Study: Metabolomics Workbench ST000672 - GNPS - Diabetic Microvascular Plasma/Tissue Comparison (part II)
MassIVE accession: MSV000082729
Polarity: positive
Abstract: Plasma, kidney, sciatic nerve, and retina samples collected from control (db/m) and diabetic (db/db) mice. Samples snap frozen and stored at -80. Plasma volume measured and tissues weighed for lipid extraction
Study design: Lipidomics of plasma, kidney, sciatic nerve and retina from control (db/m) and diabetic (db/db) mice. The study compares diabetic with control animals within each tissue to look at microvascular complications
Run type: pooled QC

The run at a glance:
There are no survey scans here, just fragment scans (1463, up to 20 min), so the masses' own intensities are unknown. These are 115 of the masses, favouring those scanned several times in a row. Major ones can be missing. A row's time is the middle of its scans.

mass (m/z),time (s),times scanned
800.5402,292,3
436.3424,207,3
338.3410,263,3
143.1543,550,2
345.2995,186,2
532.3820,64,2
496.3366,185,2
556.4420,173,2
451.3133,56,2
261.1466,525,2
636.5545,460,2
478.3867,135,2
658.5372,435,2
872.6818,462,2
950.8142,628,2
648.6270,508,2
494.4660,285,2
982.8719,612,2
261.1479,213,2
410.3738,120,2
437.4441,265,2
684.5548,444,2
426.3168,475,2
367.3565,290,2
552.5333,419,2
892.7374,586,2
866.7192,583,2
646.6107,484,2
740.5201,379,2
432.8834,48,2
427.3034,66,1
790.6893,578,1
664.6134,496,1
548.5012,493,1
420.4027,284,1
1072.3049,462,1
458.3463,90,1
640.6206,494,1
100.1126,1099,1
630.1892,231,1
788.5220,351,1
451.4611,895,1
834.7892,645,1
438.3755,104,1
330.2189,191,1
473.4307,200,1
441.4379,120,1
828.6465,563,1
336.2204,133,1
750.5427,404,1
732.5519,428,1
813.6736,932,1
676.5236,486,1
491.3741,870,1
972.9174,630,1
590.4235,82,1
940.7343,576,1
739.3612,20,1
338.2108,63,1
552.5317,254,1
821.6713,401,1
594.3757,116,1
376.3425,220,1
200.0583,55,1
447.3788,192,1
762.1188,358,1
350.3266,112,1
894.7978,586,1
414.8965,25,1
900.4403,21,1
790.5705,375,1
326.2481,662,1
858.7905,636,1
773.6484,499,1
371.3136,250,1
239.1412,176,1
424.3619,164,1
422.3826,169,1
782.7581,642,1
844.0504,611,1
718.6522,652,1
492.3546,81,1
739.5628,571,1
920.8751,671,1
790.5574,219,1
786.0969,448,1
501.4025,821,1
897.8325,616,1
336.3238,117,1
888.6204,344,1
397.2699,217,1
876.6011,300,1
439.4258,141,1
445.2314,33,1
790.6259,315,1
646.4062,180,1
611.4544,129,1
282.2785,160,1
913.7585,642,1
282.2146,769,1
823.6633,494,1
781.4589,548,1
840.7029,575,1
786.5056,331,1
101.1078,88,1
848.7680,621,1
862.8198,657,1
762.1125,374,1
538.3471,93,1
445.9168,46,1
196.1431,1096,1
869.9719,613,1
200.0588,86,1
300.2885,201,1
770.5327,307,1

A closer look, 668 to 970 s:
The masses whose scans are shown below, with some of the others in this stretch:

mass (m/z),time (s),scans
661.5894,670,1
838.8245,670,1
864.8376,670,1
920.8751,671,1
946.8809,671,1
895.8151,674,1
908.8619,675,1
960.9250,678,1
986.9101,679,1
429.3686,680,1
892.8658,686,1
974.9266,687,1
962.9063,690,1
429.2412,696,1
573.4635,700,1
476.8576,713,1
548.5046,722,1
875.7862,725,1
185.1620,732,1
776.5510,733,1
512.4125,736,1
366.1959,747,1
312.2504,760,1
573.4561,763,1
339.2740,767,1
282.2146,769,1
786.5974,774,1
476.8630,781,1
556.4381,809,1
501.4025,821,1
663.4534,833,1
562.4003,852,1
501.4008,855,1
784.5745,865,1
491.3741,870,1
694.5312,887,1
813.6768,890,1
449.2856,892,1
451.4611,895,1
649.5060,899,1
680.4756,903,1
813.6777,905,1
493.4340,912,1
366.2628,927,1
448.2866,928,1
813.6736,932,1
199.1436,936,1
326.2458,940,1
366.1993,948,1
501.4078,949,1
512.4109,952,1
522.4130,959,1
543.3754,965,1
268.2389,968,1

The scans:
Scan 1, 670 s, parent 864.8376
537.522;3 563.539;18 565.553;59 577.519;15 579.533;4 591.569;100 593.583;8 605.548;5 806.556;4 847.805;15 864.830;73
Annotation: C55H106O5, seen as [M+NH4]+: TG O-52:1.
Peak assignments: 537.522 = C35H69O3+ | 565.553 = C37H73O3+ | 591.569 = C39H75O3+ | 864.830 = C55H110NO5+ (precursor)

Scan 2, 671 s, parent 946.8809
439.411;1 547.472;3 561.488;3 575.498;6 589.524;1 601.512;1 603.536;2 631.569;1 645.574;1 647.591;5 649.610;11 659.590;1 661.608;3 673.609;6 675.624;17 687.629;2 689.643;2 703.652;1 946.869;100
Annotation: triacylglycerol; TG 57:2; C60H112O6; [M+NH4]+.
Peak assignments: 547.472 = C35H63O4+ | 561.488 = C36H65O4+ | 603.536 = C39H71O4+ | 649.610 = C42H81O4+ | 687.629 = C45H83O4+ | 689.643 = C45H85O4+

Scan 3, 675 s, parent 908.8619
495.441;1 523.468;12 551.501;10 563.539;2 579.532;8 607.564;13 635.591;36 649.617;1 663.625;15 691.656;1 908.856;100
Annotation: triacylglycerol; TG 54:0; C57H110O6; [M+NH4]+. Only the total of carbons and double bonds is known.
Peak assignments: 495.441 = C31H59O4+ | 551.501 = C35H67O4+ | 563.539 = C37H71O3+ | 579.532 = C37H71O4+ | 607.564 = C39H75O4+ | 663.625 = C43H83O4+ | 908.856 = C57H114NO6+ (precursor)

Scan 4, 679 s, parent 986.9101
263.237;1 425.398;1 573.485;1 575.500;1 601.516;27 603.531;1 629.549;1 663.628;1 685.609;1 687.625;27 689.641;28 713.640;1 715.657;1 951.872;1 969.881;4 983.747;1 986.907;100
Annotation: triacylglycerol; TG 60:3; C63H116O6; [M+NH4]+. Only the total of carbons and double bonds is known.
Peak assignments: 601.516 = C39H69O4+ | 687.625 = C45H83O4+ | 689.641 = C45H85O4+ | 715.657 = C47H87O4+ | 969.881 = C63H117O6+ loss of NH3 | 986.907 = C63H120NO6+ (precursor)

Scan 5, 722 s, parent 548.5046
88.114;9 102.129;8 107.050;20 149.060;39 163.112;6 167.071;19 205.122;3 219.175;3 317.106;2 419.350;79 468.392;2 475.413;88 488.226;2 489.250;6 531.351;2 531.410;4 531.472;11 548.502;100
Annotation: Likely Irganox 1076, CCCCCCCCCCCCCCCCCCOC(=O)CCc1cc(C(C)(C)C)c(O)c(C(C)(C)C)c1 or a close isomer (C35H62O3, [M+NH4]+).
Ranked candidates for C35H62O3 [M+NH4]+: Irganox 1076, CCCCCCCCCCCCCCCCCCOC(=O)CCc1cc(C(C)(C)C)c(O)c(C(C)(C)C)c1: 0.38 | octadecyl 3-(2,3-ditert-butyl-4-hydroxyphenyl)propanoate, CCCCCCCCCCCCCCCCCCOC(=O)CCc1ccc(O)c(C(C)(C)C)c1C(C)(C)C: 0.03 | not listed: 0.59
Peak assignments: 107.050 = C7H7O+ | 149.060 = C9H9O2+ | 163.112 = C11H15O+ | 167.071 = C9H11O3+ | 419.350 = C27H47O3+ | 475.413 = C31H55O3+ loss of C4H11N | 548.502 = C35H66NO3+ (precursor)

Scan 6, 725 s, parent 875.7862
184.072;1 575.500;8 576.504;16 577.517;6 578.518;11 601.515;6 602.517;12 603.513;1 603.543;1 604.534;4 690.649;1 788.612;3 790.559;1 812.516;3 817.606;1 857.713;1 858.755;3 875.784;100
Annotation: Ion formula probably C55H104NO6+. What was isolated is the M+1 isotope of that ion.

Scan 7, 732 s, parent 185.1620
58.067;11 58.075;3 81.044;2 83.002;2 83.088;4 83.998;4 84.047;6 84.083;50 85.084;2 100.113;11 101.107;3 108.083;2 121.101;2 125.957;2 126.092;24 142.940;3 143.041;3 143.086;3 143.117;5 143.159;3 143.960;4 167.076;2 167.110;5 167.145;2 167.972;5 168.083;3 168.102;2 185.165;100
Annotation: No confident formula. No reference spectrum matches.

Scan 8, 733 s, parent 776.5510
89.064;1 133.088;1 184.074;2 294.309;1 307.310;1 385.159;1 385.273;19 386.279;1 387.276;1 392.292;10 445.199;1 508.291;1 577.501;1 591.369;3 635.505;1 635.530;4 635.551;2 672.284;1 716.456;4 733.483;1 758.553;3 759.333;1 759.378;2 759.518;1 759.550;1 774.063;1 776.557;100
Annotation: Ion formula C45H79NO7P+; adduct and structure open.
Peak assignments: 184.074 = C5H15NO4P+ | 392.292 = C20H43NO4P+ | 591.369 = C33H54NO6P+• | 635.551 = C40H76O3P+ | 758.553 = C45H77NO6P+ loss of H2O | 776.557 = C45H79NO7P+ (precursor)

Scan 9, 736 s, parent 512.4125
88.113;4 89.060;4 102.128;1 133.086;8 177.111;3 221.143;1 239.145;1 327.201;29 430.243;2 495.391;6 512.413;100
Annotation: C26H58NO8+; most likely C26H54O8 as [M+NH4]+. No structure assigned. Class: Organooxygen compounds.
Ranked candidates for C26H54O8 [M+NH4]+: Dodecylheptaglycol, CCCCCCCCCCCCOCCOCCOCCOCCOCCOCCOCCO: 0.14 | CCCCCCCCCCC(C)OCCOCCOCCOCCOCCOCCOCCO (in silico): 0.07 | CCCCCCCC(CCCC)OCCOCCOCCOCCOCCOCCOCCO: 0.06 | not listed: 0.73
Peak assignments: 89.060 = C4H9O2+ | 133.086 = C6H13O3+ | 327.201 = C14H31O8+ | 495.391 = C26H55O8+ loss of NH3 | 512.413 = C26H58NO8+ (precursor)

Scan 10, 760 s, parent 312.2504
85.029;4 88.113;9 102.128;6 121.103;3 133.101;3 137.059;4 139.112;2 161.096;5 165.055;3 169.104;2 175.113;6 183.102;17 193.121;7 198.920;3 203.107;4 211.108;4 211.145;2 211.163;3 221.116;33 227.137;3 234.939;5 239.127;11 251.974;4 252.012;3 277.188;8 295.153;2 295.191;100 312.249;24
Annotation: By mass alone: 102.128 C6H16N+, 88.113 C5H14N+. No confident formula. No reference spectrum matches.

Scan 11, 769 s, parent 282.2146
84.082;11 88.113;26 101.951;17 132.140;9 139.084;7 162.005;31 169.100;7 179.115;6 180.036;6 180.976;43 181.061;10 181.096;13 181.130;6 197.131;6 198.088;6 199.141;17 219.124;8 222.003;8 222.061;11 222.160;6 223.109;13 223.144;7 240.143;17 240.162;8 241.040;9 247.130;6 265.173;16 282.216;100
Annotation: By mass alone: 88.113 C5H14N+. No confident formula. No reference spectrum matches.

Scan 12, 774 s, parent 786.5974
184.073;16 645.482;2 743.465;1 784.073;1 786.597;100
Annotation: Ion formula C44H85NO8P+; adduct and structure open.
Peak assignments: 184.073 = C5H15NO4P+ | 645.482 = C36H70O7P+ | 786.597 = C44H85NO8P+ (precursor)

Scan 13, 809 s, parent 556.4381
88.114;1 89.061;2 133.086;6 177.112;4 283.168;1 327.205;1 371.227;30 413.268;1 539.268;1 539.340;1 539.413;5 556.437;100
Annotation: Mass differences fit NH3 to 539.413. By mass alone: 133.086 C6H13O3+. Often a marker: 133.086 (polyethylene glycol unit); isomers are possible. Tentative formulas, best first: C32H62NO4S+ 0.31. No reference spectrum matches.

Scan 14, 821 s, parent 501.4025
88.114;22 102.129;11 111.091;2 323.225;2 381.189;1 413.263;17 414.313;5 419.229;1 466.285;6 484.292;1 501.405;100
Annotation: By mass alone: 111.091 C6H11N2+, 102.129 C6H16N+. No confident formula. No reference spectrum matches.

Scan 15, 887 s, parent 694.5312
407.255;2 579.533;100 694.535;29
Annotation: Ion formula probably C37H77NO8P+.

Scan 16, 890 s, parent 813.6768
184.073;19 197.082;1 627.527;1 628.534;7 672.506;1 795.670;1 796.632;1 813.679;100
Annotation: C47H94N2O6P+; most likely C47H93N2O6P as [M+H]+. No structure assigned.
Peak assignments: 184.073 = C5H15NO4P+ | 795.670 = C47H92N2O5P+ loss of H2O | 813.679 = C47H94N2O6P+ (precursor)

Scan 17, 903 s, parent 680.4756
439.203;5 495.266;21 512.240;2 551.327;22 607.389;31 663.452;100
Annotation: Likely Tris(2,4-di-tert-butylphenyl)phosphate, CC(C)(C)c1ccc(OP(=O)(Oc2ccc(C(C)(C)C)cc2C(C)(C)C)Oc2ccc(C(C)(C)C)cc2C(C)(C)C)c(C(C)(C)C)c1 or a close isomer (C42H63O4P, [M+NH4]+).
Ranked candidates for C42H63O4P [M+NH4]+: Tris(2,4-di-tert-butylphenyl)phosphate, CC(C)(C)c1ccc(OP(=O)(Oc2ccc(C(C)(C)C)cc2C(C)(C)C)Oc2ccc(C(C)(C)C)cc2C(C)(C)C)c(C(C)(C)C)c1: 0.36 | tris(3,5-ditert-butylphenyl) phosphate, CC(C)(C)c1cc(OP(=O)(Oc2cc(C(C)(C)C)cc(C(C)(C)C)c2)Oc2cc(C(C)(C)C)cc(C(C)(C)C)c2)cc(C(C)(C)C)c1: 0.04 | not listed: 0.60
Peak assignments: 439.203 = C26H32O4P+ | 495.266 = C30H40O4P+ | 551.327 = C34H48O4P+ | 607.389 = C38H56O4P+ loss of C4H11N | 663.452 = C42H64O4P+ loss of NH3

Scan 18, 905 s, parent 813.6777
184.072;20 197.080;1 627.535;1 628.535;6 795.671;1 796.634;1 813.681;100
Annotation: SM 42:2;O2, C47H93N2O6P, [M+H]+; sphingomyelin by its class-specific fragments.
Peak assignments: 184.072 = C5H15NO4P+ | 795.671 = C47H92N2O5P+ loss of H2O | 813.681 = C47H94N2O6P+ (precursor)

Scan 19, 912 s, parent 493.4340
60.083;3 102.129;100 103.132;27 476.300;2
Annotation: By mass alone: 102.129 C6H16N+. Tentative formulas, best first: C30H57N2O3+ 0.24. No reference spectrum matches.

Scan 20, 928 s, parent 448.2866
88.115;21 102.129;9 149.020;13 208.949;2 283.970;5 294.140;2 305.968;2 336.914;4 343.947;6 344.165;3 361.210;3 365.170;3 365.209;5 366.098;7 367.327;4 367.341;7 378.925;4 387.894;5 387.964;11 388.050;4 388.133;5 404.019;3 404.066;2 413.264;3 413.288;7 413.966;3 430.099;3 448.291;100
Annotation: By mass alone: 102.129 C6H16N+. No confident formula. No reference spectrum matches.

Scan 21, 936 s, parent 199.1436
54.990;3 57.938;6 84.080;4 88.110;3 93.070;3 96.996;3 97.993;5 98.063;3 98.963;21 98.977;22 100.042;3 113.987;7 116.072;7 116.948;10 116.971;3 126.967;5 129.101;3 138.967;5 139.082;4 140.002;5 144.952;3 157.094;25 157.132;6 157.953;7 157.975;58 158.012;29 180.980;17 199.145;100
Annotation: By mass alone: 93.070 C7H9+, 84.080 C5H10N+. No confident formula. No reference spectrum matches.

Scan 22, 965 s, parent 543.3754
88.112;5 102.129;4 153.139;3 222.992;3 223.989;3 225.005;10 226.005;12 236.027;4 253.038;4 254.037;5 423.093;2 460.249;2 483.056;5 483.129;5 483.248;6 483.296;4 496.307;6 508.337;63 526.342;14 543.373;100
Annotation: By mass alone: 102.129 C6H16N+, 88.112 C5H14N+. No confident formula. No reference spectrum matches.

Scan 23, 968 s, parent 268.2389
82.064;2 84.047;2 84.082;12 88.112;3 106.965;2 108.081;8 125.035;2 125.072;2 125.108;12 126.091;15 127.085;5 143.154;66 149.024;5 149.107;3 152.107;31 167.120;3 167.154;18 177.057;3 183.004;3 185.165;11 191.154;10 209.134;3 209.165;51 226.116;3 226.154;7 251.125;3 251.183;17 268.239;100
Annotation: By mass alone: 167.154 C10H19N2+, 143.154 C8H19N2+, 125.108 C7H13N2+, 108.081 C7H10N+, 84.082 C5H10N+. Often a marker: 84.082 (lysine or pipecolate immonium); isomers are possible. Tentative formulas, best first: C15H30N3O+ 0.12. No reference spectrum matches.

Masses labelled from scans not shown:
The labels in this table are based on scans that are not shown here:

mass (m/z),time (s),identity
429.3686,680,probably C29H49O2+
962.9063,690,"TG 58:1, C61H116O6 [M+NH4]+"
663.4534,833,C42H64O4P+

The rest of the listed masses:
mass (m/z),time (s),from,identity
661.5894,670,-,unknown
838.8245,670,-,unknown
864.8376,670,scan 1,"putatively TG O-52:1, C55H106O5 [M+NH4]+"
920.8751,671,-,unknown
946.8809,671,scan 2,"TG 57:2, C60H112O6 [M+NH4]+"
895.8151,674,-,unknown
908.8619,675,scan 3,"TG 54:0, C57H110O6 [M+NH4]+"
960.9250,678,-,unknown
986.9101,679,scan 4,"TG 60:3, C63H116O6 [M+NH4]+"
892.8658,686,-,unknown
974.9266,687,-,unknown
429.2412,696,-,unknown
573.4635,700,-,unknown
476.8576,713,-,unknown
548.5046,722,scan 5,"likely Irganox 1076 or an isomer, C35H62O3 [M+NH4]+, usually a lab contaminant"
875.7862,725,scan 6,perhaps an isotope peak of C55H104NO6+
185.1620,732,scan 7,unknown
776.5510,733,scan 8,C45H79NO7P+
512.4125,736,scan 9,probably C26H54O8 [M+NH4]+
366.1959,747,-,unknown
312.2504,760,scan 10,unknown
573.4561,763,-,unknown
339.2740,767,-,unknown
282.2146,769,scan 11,unknown
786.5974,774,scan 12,C44H85NO8P+
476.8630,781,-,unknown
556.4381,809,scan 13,unknown
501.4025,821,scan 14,unknown
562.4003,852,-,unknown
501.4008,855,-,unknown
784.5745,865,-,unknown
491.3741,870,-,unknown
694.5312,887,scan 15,tentatively C37H77NO8P+
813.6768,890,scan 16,probably C47H93N2O6P [M+H]+
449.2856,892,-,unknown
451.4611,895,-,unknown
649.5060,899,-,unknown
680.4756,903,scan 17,"likely Tris(2,4-di-tert-butylphenyl)phosphate or an isomer, C42H63O4P [M+NH4]+, usually a lab contaminant"
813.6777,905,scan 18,"SM 42:2;O2, C47H93N2O6P [M+H]+"
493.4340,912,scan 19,unknown
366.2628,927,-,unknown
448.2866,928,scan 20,unknown
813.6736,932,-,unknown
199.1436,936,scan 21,unknown
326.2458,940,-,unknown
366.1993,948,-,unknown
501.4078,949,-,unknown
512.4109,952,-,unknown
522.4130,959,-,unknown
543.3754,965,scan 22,unknown
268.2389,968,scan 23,unknown